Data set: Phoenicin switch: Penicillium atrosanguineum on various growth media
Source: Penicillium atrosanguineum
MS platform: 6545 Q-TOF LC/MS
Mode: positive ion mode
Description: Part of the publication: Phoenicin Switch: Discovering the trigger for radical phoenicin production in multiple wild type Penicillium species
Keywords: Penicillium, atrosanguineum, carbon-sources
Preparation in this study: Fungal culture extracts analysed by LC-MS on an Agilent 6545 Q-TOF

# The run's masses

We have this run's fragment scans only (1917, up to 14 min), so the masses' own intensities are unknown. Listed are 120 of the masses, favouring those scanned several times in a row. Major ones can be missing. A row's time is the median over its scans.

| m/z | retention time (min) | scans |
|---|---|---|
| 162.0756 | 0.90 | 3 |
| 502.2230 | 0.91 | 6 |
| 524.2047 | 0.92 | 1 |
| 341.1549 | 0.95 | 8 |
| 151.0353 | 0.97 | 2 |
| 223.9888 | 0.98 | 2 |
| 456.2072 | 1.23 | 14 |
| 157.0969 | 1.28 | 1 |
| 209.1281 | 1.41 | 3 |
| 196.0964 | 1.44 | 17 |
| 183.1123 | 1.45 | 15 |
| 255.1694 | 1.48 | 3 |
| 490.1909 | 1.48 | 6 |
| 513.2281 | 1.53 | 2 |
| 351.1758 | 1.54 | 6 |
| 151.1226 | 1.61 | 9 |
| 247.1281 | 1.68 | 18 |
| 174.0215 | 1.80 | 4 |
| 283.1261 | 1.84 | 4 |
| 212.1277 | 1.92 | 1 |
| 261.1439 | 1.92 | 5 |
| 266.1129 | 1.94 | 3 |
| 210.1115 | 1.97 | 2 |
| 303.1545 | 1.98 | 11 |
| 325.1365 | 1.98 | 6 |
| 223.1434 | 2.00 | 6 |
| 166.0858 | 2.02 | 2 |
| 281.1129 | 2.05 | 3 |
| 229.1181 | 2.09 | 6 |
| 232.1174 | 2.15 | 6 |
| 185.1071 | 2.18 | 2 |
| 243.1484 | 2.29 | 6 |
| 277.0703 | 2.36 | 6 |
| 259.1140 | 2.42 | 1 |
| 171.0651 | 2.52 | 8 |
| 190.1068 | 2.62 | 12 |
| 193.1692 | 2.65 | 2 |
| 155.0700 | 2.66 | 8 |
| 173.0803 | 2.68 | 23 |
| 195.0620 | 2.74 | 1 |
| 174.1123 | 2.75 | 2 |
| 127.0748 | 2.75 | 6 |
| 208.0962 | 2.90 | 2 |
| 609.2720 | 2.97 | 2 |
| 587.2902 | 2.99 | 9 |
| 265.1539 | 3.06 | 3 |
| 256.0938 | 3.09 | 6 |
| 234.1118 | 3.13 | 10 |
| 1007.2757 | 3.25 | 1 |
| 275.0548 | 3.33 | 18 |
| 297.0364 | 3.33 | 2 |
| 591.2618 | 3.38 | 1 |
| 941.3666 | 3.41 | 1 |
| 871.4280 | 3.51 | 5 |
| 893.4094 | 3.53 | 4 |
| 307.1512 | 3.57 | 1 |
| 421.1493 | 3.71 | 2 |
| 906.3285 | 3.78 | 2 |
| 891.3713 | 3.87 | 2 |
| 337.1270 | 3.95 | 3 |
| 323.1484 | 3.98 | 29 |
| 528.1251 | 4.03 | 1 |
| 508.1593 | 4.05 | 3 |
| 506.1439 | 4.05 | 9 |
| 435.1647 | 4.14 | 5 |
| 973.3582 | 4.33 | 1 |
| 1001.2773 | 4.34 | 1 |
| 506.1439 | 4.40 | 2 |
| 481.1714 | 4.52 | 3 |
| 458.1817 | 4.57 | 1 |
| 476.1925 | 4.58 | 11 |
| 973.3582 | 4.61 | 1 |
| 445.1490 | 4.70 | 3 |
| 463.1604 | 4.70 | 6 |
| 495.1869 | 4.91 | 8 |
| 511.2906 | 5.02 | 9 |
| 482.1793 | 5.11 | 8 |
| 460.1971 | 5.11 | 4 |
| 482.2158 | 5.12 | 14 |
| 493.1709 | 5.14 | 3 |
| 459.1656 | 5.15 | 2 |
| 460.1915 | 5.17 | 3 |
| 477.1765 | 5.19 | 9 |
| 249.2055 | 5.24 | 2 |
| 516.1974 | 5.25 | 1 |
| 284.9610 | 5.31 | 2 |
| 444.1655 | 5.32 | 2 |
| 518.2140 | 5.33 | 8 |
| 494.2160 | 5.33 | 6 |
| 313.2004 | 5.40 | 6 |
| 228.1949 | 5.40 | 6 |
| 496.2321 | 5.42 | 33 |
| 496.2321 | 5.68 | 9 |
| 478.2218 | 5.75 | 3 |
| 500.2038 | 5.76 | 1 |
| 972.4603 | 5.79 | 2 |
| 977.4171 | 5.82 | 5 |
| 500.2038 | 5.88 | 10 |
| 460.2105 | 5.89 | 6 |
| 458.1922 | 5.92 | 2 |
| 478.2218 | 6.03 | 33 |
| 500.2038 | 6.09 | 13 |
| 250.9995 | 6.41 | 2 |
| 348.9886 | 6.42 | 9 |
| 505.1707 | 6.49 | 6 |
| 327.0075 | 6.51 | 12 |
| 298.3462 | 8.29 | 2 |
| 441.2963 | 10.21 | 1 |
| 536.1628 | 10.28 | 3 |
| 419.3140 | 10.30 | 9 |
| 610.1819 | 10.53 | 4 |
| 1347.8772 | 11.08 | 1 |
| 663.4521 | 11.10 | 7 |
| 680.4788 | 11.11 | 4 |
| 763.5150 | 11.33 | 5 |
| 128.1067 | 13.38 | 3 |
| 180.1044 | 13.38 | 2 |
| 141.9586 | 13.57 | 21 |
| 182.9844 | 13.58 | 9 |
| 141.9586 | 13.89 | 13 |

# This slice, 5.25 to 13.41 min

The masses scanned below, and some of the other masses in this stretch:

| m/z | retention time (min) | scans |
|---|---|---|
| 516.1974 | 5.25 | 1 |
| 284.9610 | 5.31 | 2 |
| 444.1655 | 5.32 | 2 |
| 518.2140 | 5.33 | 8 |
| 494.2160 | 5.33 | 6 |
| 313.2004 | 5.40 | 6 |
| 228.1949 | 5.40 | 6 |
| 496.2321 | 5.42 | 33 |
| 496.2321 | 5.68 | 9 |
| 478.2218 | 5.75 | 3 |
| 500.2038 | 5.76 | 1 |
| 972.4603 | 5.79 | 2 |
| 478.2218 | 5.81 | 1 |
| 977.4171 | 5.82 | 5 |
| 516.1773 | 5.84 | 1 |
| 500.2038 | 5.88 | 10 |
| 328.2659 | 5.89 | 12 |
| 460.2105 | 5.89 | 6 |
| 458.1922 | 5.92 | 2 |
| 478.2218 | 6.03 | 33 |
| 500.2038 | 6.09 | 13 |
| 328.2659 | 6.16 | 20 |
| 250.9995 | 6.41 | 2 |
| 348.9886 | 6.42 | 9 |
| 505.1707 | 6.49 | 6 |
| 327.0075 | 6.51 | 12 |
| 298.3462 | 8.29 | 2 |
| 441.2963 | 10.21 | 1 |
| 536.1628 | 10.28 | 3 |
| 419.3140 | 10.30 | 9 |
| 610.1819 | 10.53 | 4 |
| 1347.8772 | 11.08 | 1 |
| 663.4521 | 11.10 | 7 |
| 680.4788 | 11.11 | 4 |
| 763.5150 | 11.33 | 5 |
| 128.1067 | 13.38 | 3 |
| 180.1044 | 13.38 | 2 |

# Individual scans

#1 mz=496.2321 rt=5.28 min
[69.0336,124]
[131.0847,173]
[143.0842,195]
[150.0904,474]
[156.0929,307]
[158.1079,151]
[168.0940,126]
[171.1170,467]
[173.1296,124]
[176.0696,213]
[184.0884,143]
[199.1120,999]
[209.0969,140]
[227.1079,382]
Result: Composition C28H34NO7+; not identified further.
Assigned peaks:
199.1120 = C14H15O+
184.0884 = C13H12O+•
176.0696 = C10H10NO2+
171.1170 = C13H15+
158.1079 = C12H14+•
156.0929 = C12H12+•
150.0904 = C9H12NO+
143.0842 = C11H11+
131.0847 = C10H11+
69.0336 = C4H5O+

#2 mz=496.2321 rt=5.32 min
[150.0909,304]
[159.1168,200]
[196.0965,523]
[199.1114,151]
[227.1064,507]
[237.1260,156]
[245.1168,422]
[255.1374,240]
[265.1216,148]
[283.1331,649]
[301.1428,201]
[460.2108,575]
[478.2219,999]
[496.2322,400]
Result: Composition C28H34NO7+; not identified further.
Assigned peaks:
496.2322 = C28H34NO7+ (precursor)
478.2219 = C28H32NO6+ loss of H2O
460.2108 = C28H30NO5+ loss of 2 H2O
301.1428 = C18H21O4+
283.1331 = C18H19O3+
265.1216 = C18H17O2+
255.1374 = C17H19O2+
245.1168 = C15H17O3+
237.1260 = C17H17O+
227.1064 = C15H15O2+
199.1114 = C14H15O+
196.0965 = C10H14NO3+
159.1168 = C12H15+
150.0909 = C9H12NO+

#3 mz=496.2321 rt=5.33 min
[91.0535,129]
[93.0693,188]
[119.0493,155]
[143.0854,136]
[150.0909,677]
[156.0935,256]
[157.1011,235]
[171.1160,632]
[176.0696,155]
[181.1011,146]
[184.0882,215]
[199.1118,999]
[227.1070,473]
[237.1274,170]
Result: Composition C28H34NO7+; not identified further.
Assigned peaks:
237.1274 = C17H17O+
227.1070 = C15H15O2+
199.1118 = C14H15O+
184.0882 = C13H12O+•
181.1011 = C14H13+
176.0696 = C10H10NO2+
171.1160 = C13H15+
157.1011 = C12H13+
156.0935 = C12H12+•
150.0909 = C9H12NO+
143.0854 = C11H11+
119.0493 = C8H7O+
93.0693 = C7H9+
91.0535 = C7H7+

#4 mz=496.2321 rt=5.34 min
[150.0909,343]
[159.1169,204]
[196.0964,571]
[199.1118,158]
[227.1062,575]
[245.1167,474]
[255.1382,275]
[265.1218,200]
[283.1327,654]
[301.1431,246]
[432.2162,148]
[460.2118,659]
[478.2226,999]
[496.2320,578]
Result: Composition C28H34NO7+; not identified further.
Assigned peaks:
496.2320 = C28H34NO7+ (precursor)
478.2226 = C28H32NO6+ loss of H2O
460.2118 = C28H30NO5+ loss of 2 H2O
432.2162 = C27H30NO4+ loss of CH2O2 + H2O
301.1431 = C18H21O4+
283.1327 = C18H19O3+
265.1218 = C18H17O2+
255.1382 = C17H19O2+
245.1167 = C15H17O3+
227.1062 = C15H15O2+
199.1118 = C14H15O+
196.0964 = C10H14NO3+
159.1169 = C12H15+
150.0909 = C9H12NO+

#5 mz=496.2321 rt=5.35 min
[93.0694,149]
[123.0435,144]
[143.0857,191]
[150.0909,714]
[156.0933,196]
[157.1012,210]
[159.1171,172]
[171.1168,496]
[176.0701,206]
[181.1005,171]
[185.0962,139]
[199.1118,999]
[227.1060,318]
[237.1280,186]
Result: Composition C28H34NO7+; not identified further.
Assigned peaks:
227.1060 = C15H15O2+
199.1118 = C14H15O+
185.0962 = C13H13O+
181.1005 = C14H13+
176.0701 = C10H10NO2+
171.1168 = C13H15+
159.1171 = C12H15+
157.1012 = C12H13+
156.0933 = C12H12+•
150.0909 = C9H12NO+
143.0857 = C11H11+
123.0435 = C7H7O2+
93.0694 = C7H9+

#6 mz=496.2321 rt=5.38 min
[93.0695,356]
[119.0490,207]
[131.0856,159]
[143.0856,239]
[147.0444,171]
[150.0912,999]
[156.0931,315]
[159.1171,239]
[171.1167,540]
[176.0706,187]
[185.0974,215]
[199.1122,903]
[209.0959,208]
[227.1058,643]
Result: Composition C28H34NO7+; not identified further.
Assigned peaks:
227.1058 = C15H15O2+
209.0959 = C15H13O+
199.1122 = C14H15O+
176.0706 = C10H10NO2+
171.1167 = C13H15+
159.1171 = C12H15+
156.0931 = C12H12+•
150.0912 = C9H12NO+
147.0444 = C9H7O2+
143.0856 = C11H11+
131.0856 = C10H11+
119.0490 = C8H7O+
93.0695 = C7H9+

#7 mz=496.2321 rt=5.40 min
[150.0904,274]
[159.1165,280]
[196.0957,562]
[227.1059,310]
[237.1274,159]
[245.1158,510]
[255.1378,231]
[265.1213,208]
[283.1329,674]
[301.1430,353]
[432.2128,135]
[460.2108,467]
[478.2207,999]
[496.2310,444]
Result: Composition C28H34NO7+; not identified further.
Assigned peaks:
496.2310 = C28H34NO7+ (precursor)
478.2207 = C28H32NO6+ loss of H2O
460.2108 = C28H30NO5+ loss of 2 H2O
432.2128 = C24H32O7+•
301.1430 = C18H21O4+
283.1329 = C18H19O3+
265.1213 = C18H17O2+
255.1378 = C17H19O2+
245.1158 = C15H17O3+
237.1274 = C17H17O+
227.1059 = C15H15O2+
196.0957 = C10H14NO3+
159.1165 = C12H15+
150.0904 = C9H12NO+

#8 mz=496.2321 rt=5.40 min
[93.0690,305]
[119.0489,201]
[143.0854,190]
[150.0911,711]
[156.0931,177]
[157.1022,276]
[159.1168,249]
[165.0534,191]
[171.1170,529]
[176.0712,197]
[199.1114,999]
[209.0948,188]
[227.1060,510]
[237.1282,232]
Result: Composition C28H34NO7+; not identified further.
Assigned peaks:
227.1060 = C15H15O2+
209.0948 = C15H13O+
199.1114 = C14H15O+
171.1170 = C13H15+
165.0534 = C9H9O3+
159.1168 = C12H15+
156.0931 = C12H12+•
150.0911 = C9H12NO+
143.0854 = C11H11+
119.0489 = C8H7O+
93.0690 = C7H9+

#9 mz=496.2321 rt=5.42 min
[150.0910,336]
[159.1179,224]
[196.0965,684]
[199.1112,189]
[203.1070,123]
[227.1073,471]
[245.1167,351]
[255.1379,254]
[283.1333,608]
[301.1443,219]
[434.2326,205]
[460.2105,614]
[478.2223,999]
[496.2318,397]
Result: Composition C28H34NO7+; not identified further.
Assigned peaks:
496.2318 = C28H34NO7+ (precursor)
478.2223 = C28H32NO6+ loss of H2O
460.2105 = C28H30NO5+ loss of 2 H2O
434.2326 = C27H32NO4+ loss of CH2O3
301.1443 = C21H19NO+•
255.1379 = C17H19O2+
245.1167 = C15H17O3+
203.1070 = C13H15O2+
199.1112 = C14H15O+
196.0965 = C10H14NO3+
150.0910 = C9H12NO+

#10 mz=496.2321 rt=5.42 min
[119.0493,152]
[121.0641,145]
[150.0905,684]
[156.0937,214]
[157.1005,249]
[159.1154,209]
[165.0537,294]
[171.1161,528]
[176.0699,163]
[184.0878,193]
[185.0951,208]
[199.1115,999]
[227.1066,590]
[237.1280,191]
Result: Composition C28H34NO7+; not identified further.
Assigned peaks:
227.1066 = C15H15O2+
199.1115 = C14H15O+
185.0951 = C13H13O+
184.0878 = C13H12O+•
176.0699 = C10H10NO2+
171.1161 = C13H15+
165.0537 = C9H9O3+
157.1005 = C12H13+
156.0937 = C12H12+•
150.0905 = C9H12NO+
121.0641 = C8H9O+
119.0493 = C8H7O+

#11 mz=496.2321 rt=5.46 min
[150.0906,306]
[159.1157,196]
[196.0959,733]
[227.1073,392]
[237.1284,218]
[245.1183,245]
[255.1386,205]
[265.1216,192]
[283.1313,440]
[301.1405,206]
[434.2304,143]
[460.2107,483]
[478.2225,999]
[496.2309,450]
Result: Composition C28H34NO7+; not identified further.
Assigned peaks:
496.2309 = C28H34NO7+ (precursor)
478.2225 = C28H32NO6+ loss of H2O
460.2107 = C28H30NO5+ loss of 2 H2O
434.2304 = C27H32NO4+ loss of CH2O3
283.1313 = C18H19O3+
265.1216 = C18H17O2+
196.0959 = C10H14NO3+
159.1157 = C12H15+
150.0906 = C9H12NO+

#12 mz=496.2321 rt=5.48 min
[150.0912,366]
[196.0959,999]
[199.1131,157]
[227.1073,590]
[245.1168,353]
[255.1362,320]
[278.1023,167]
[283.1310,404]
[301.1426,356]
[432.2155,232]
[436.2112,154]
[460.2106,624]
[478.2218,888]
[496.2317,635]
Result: Composition C28H34NO7+; not identified further.
Assigned peaks:
496.2317 = C28H34NO7+ (precursor)
478.2218 = C28H32NO6+ loss of H2O
460.2106 = C28H30NO5+ loss of 2 H2O
436.2112 = C26H30NO5+ loss of C2H4O2
432.2155 = C27H30NO4+ loss of CH2O2 + H2O
301.1426 = C18H21O4+
278.1023 = C14H16NO5+
245.1168 = C15H17O3+
196.0959 = C10H14NO3+
150.0912 = C9H12NO+

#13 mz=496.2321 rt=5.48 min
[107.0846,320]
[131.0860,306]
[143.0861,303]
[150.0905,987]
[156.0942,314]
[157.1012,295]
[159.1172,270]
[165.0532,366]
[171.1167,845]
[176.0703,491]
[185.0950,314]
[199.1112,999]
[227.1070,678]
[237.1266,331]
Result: Composition C28H34NO7+; not identified further.
Assigned peaks:
237.1266 = C17H17O+
227.1070 = C15H15O2+
199.1112 = C14H15O+
185.0950 = C13H13O+
176.0703 = C10H10NO2+
171.1167 = C13H15+
159.1172 = C12H15+
157.1012 = C12H13+
150.0905 = C9H12NO+
143.0861 = C11H11+
131.0860 = C10H11+
107.0846 = C8H11+

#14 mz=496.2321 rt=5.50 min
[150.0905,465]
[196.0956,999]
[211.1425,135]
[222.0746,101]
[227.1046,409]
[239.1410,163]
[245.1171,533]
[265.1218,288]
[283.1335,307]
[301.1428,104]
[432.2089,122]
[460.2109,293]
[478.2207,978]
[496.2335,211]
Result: Composition C28H34NO7+; not identified further.
Assigned peaks:
496.2335 = C28H34NO7+ (precursor)
478.2207 = C28H32NO6+ loss of H2O
460.2109 = C28H30NO5+ loss of 2 H2O
301.1428 = C18H21O4+
265.1218 = C18H17O2+
245.1171 = C15H17O3+
222.0746 = C11H12NO4+
196.0956 = C10H14NO3+
150.0905 = C9H12NO+

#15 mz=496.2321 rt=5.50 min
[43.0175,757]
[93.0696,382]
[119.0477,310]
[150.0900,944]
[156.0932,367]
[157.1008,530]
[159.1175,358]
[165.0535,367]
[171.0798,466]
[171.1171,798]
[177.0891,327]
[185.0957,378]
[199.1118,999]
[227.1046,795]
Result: Composition C28H34NO7+; not identified further.
Assigned peaks:
199.1118 = C14H15O+
185.0957 = C13H13O+
171.1171 = C13H15+
171.0798 = C12H11O+
165.0535 = C9H9O3+
157.1008 = C12H13+
156.0932 = C12H12+•
150.0900 = C9H12NO+
93.0696 = C7H9+
43.0175 = C2H3O+

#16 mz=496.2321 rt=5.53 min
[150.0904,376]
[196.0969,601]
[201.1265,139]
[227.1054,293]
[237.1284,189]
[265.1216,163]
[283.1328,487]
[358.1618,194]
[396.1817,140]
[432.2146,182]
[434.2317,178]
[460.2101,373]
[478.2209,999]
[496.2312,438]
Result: Composition C28H34NO7+; not identified further.
Assigned peaks:
496.2312 = C28H34NO7+ (precursor)
478.2209 = C28H32NO6+ loss of H2O
460.2101 = C28H30NO5+ loss of 2 H2O
434.2317 = C27H32NO4+ loss of CH2O3
432.2146 = C27H30NO4+ loss of CH2O2 + H2O
283.1328 = C18H19O3+
265.1216 = C18H17O2+
227.1054 = C15H15O2+
201.1265 = C14H17O+
196.0969 = C10H14NO3+
150.0904 = C9H12NO+

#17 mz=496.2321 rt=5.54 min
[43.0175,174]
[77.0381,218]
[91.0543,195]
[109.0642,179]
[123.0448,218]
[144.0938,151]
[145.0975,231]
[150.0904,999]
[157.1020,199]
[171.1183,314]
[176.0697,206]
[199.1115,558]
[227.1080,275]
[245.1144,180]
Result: Composition C28H34NO7+; not identified further.
Assigned peaks:
199.1115 = C14H15O+
176.0697 = C10H10NO2+
150.0904 = C9H12NO+
144.0938 = C11H12+•
109.0642 = C7H9O+
91.0543 = C7H7+
77.0381 = C6H5+
43.0175 = C2H3O+

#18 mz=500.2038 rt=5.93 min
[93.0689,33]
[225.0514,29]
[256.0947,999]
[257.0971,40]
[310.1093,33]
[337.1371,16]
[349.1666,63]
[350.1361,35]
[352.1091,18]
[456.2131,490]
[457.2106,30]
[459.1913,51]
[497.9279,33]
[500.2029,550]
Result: Best ion formula, uncertain: C28H31NNaO6+. This ion alone may not settle the call.
Assigned peaks:
500.2029 = C28H31NNaO6+ (precursor)
456.2131 = C27H31NNaO4+ loss of CO2
256.0947 = C13H15NNaO3+

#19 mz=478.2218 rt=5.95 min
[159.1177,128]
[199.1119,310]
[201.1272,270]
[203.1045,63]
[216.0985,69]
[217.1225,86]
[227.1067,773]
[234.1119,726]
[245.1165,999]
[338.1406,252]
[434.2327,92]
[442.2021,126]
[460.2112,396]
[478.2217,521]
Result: Ion C28H32NO6+, likely [M+H]+ of C28H31NO6; structure open.
Assigned peaks:
478.2217 = C28H32NO6+ (precursor)
460.2112 = C28H30NO5+ loss of H2O
434.2327 = C27H32NO4+ loss of CO2
245.1165 = C15H17O3+
234.1119 = C13H16NO3+
227.1067 = C15H15O2+
217.1225 = C14H17O2+
201.1272 = C14H17O+
199.1119 = C14H15O+

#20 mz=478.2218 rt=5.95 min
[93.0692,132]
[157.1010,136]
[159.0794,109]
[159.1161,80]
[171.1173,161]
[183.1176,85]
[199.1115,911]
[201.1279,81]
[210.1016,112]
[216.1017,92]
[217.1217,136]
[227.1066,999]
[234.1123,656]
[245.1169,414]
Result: Ion C28H32NO6+, likely [M+H]+ of C28H31NO6; structure open.
Assigned peaks:
245.1169 = C15H17O3+
234.1123 = C13H16NO3+
227.1066 = C15H15O2+
217.1217 = C14H17O2+
216.1017 = C13H14NO2+
199.1115 = C14H15O+
171.1173 = C13H15+
159.1161 = C12H15+
159.0794 = C11H11O+
157.1010 = C12H13+
93.0692 = C7H9+

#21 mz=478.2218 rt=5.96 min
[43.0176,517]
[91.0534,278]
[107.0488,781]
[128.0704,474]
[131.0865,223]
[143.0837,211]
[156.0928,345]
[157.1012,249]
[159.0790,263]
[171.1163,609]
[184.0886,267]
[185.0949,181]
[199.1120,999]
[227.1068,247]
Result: Best ion formula, uncertain: C28H32NO6+. This scan alone may not settle the call.
Assigned peaks:
227.1068 = C15H15O2+
199.1120 = C14H15O+
185.0949 = C13H13O+
184.0886 = C13H12O+•
171.1163 = C13H15+
159.0790 = C11H11O+
157.1012 = C12H13+
156.0928 = C12H12+•
128.0704 = C6H10NO2+
107.0488 = C7H7O+
91.0534 = C7H7+
43.0176 = C2H3O+

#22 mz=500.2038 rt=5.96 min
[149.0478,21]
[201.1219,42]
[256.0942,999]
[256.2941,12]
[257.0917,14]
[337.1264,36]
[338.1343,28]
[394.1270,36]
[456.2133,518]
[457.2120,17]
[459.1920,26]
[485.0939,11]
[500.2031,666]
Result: Best ion formula, uncertain: C28H31NNaO6+. This ion alone may not settle the call.
Assigned peaks:
500.2031 = C28H31NNaO6+ (precursor)
456.2133 = C27H31NNaO4+ loss of CO2
256.0942 = C13H15NNaO3+

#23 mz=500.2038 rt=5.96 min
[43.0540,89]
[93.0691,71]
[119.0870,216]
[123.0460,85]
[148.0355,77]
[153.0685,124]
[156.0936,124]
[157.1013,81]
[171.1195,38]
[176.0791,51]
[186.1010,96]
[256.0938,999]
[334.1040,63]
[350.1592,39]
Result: Best ion formula, uncertain: C28H31NNaO6+. This ion alone may not settle the call.
Assigned peaks:
334.1040 = C18H17NNaO4+
256.0938 = C13H15NNaO3+
157.1013 = C12H13+
156.0936 = C12H12+•
153.0685 = C12H9+
148.0355 = C6H7NNaO2+
93.0691 = C7H9+
43.0540 = C3H7+

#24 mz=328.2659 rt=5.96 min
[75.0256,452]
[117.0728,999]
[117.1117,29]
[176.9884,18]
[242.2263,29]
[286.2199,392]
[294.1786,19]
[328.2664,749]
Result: Losses from the precursor: C3H6 to 286.2199. Ranked ion formulas (unconfirmed): C19H38NOS+, score 0.35.

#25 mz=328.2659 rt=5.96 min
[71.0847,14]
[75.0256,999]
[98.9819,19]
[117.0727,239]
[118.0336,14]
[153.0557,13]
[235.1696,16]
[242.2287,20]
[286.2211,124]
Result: Ranked ion formulas (unconfirmed): C19H38NOS+, score 0.32.

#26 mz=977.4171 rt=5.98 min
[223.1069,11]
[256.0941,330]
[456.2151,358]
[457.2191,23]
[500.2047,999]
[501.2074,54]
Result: Best ion formula, uncertain: C56H62N2NaO12+.
Assigned peaks:
456.2151 = C29H30NO4+
256.0941 = C13H15NNaO3+

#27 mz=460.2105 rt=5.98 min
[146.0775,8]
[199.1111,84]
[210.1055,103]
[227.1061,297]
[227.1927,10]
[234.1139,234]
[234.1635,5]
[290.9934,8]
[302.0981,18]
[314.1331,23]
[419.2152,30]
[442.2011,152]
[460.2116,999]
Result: Best ion formula, uncertain: C28H30NO5+. This ion alone may not settle the call.
Assigned peaks:
460.2116 = C28H30NO5+ (precursor)
442.2011 = C28H28NO4+ loss of H2O
227.1061 = C15H15O2+
199.1111 = C14H15O+

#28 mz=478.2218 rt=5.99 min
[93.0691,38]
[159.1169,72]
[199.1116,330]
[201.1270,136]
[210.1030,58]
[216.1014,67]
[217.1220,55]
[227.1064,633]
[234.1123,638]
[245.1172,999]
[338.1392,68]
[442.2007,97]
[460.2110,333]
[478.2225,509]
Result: Ion C28H32NO6+, likely [M+H]+ of C28H31NO6; structure open.
Assigned peaks:
478.2225 = C28H32NO6+ (precursor)
460.2110 = C28H30NO5+ loss of H2O
442.2007 = C28H28NO4+ loss of 2 H2O
245.1172 = C15H17O3+
234.1123 = C13H16NO3+
227.1064 = C15H15O2+
217.1220 = C14H17O2+
216.1014 = C13H14NO2+
201.1270 = C14H17O+
199.1116 = C14H15O+
159.1169 = C12H15+

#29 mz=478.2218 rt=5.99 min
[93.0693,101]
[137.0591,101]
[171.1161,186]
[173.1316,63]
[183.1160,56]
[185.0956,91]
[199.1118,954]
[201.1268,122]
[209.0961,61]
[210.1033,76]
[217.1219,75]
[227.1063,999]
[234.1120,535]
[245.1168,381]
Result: Best ion formula, uncertain: C28H32NO6+.
Assigned peaks:
245.1168 = C15H17O3+
234.1120 = C13H16NO3+
227.1063 = C15H15O2+
217.1219 = C14H17O2+
209.0961 = C15H13O+
201.1268 = C14H17O+
199.1118 = C14H15O+
185.0956 = C13H13O+
183.1160 = C14H15+
173.1316 = C13H17+
171.1161 = C13H15+
137.0591 = C8H9O2+
93.0693 = C7H9+

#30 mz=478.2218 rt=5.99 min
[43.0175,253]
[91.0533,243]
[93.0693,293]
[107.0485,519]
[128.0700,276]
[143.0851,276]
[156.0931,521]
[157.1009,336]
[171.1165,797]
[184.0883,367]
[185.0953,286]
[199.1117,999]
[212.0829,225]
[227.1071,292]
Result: Best ion formula, uncertain: C28H32NO6+. This scan alone may not settle the call.
Assigned peaks:
212.0829 = C14H12O2+•
199.1117 = C14H15O+
185.0953 = C13H13O+
184.0883 = C13H12O+•
171.1165 = C13H15+
157.1009 = C12H13+
156.0931 = C12H12+•
143.0851 = C11H11+
128.0700 = C6H10NO2+
107.0485 = C7H7O+
93.0693 = C7H9+
91.0533 = C7H7+
43.0175 = C2H3O+

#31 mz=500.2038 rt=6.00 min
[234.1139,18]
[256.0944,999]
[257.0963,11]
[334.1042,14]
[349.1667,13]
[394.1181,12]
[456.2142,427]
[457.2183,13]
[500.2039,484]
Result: Appears at about the same time as scan 19, and together they fit one molecule, C28H31NO6, as [M+H]+ there and [M+Na]+ here. The ion is then C28H31NNaO6+.
Assigned peaks:
500.2039 = C28H31NNaO6+ (precursor)
456.2142 = C27H31NNaO4+ loss of CO2
256.0944 = C13H15NNaO3+

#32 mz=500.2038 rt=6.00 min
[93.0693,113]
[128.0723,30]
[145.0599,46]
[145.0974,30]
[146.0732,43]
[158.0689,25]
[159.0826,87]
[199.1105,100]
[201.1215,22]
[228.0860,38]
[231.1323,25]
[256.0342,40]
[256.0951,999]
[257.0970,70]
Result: Elutes with scan 19, and together they fit one molecule, C28H31NO6, as [M+H]+ there and [M+Na]+ here. So this ion is probably C28H31NNaO6+.

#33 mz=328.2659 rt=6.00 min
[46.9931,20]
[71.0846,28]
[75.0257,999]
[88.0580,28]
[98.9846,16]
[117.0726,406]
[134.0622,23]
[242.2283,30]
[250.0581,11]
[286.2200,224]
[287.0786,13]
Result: Losses from the precursor: C3H6 to 286.2200. Ranked ion formulas (unconfirmed): C19H38NOS+, score 0.28.

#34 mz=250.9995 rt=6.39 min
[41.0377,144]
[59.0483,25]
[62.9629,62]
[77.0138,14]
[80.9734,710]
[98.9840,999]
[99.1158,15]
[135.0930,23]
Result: Ion C6H14Cl2O4P+, likely [M+H]+ of C6H13Cl2O4P; structure open. Likely class: Organic phosphoric acids and derivatives.
Ranked candidates for C6H13Cl2O4P [M+H]+:
13% Bis-(1-chloro-2-propyl) phosphate, CC(CCl)OP(=O)(O)OC(C)CCl
6% bis(2-chloroethyl) ethyl phosphate, CCOP(=O)(OCCCl)OCCCl
81% something else
Assigned peaks:
41.0377 = C3H5+

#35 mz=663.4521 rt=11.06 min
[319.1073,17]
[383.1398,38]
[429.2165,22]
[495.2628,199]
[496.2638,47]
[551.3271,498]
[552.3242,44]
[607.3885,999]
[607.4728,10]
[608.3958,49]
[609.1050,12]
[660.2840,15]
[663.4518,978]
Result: Level 3: C42H63O4P | [M+H]+ | Tris(2,4-di-tert-butylphenyl)phosphate or isomer | CC(C)(C)c1ccc(OP(=O)(Oc2ccc(C(C)(C)C)cc2C(C)(C)C)Oc2ccc(C(C)(C)C)cc2C(C)(C)C)c(C(C)(C)C)c1.
Assigned peaks:
663.4518 = C42H64O4P+ (precursor)
607.3885 = C38H56O4P+ loss of C4H8
551.3271 = C34H48O4P+
495.2628 = C30H40O4P+
383.1398 = C22H24O4P+

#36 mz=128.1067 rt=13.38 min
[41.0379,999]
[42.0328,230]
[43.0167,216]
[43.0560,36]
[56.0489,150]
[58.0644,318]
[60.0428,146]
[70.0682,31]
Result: Composition C7H14NO+; not identified further.
Ranked candidates for C7H13NO [M+H]+:
6% N-isopropylmethacrylamide, C=C(C)C(=O)NC(C)C
3% N-(2-methylbut-3-en-2-yl)acetamide, C=CC(C)(C)NC(C)=O
3% N-[(E)-pent-2-en-2-yl]acetamide, CCC=C(C)NC(C)=O
88% something else
Assigned peaks:
58.0644 = C3H8N+ loss of C4H6O
56.0489 = C3H6N+ loss of C4H8O
43.0167 = C2H3O+ loss of C5H11N
42.0328 = C2H4N+ loss of C5H10O
41.0379 = C3H5+ loss of C4H9NO

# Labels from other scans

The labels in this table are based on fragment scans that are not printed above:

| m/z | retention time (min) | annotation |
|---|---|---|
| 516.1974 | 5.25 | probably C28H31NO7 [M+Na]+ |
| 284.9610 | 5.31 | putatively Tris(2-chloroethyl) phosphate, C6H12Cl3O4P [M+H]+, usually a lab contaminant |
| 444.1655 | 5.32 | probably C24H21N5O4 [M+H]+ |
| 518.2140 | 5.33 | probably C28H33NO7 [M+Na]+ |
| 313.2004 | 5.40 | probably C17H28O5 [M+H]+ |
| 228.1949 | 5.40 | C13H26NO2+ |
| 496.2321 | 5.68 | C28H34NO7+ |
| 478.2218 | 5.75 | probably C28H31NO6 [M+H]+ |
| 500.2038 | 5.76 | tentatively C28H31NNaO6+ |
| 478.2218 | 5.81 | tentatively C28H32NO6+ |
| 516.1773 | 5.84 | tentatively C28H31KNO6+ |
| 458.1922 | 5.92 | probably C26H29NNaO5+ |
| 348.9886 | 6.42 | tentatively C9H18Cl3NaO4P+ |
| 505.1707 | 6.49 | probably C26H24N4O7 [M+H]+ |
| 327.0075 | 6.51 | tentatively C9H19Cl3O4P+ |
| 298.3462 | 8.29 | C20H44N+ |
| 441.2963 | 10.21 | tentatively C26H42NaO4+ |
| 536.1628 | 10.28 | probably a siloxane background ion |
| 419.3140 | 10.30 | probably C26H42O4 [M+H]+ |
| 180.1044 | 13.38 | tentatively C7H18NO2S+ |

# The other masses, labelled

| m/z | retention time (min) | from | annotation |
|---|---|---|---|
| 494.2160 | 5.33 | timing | probably [M+H]+ of the molecule that gives 516.1974 (C28H31NO7) |
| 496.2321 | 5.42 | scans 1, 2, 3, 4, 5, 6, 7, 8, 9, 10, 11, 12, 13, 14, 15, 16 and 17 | C28H34NO7+ |
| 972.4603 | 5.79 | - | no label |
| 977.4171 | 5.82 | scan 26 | tentatively C56H62N2NaO12+ |
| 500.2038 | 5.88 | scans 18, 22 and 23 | tentatively C28H31NNaO6+ |
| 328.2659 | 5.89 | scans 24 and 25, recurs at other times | no label (perhaps background, or a peak's tail) |
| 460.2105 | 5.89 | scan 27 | tentatively C28H30NO5+ |
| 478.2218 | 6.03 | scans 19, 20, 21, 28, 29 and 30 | probably C28H31NO6 [M+H]+ |
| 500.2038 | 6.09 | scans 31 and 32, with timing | probably [M+Na]+ of the molecule that gives 478.2218 (C28H31NO6) |
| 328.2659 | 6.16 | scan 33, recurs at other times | no label (perhaps background, or a peak's tail) |
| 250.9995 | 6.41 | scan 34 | probably C6H13Cl2O4P [M+H]+ |
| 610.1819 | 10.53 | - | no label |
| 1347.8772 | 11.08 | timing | probably [2M+Na]+ of the molecule that gives 663.4521 (tentatively Tris(2,4-di-tert-butylphenyl)phosphate or an isomer), usually a lab contaminant |
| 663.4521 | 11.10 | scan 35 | tentatively Tris(2,4-di-tert-butylphenyl)phosphate or an isomer, C42H63O4P [M+H]+, usually a lab contaminant |
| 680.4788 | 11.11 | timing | probably [M+NH4]+ of the molecule that gives 663.4521 (tentatively Tris(2,4-di-tert-butylphenyl)phosphate or an isomer), usually a lab contaminant |
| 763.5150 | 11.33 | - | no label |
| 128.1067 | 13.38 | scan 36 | C7H14NO+ |

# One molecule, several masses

- At 5.25 min, 2 masses probably come from one molecule, C28H31NO7: 516.1974 [M+Na]+ and 494.2160 [M+H]+.
- At 6.03 min, 2 masses probably come from one molecule, C28H31NO6: 478.2218 [M+H]+ and 500.2038 [M+Na]+.
- At 11.10 min, 3 masses probably come from one molecule, tentatively Tris(2,4-di-tert-butylphenyl)phosphate or an isomer (C42H63O4P), usually a lab contaminant: 663.4521 [M+H]+, 680.4788 [M+NH4]+ and 1347.8772 [2M+Na]+.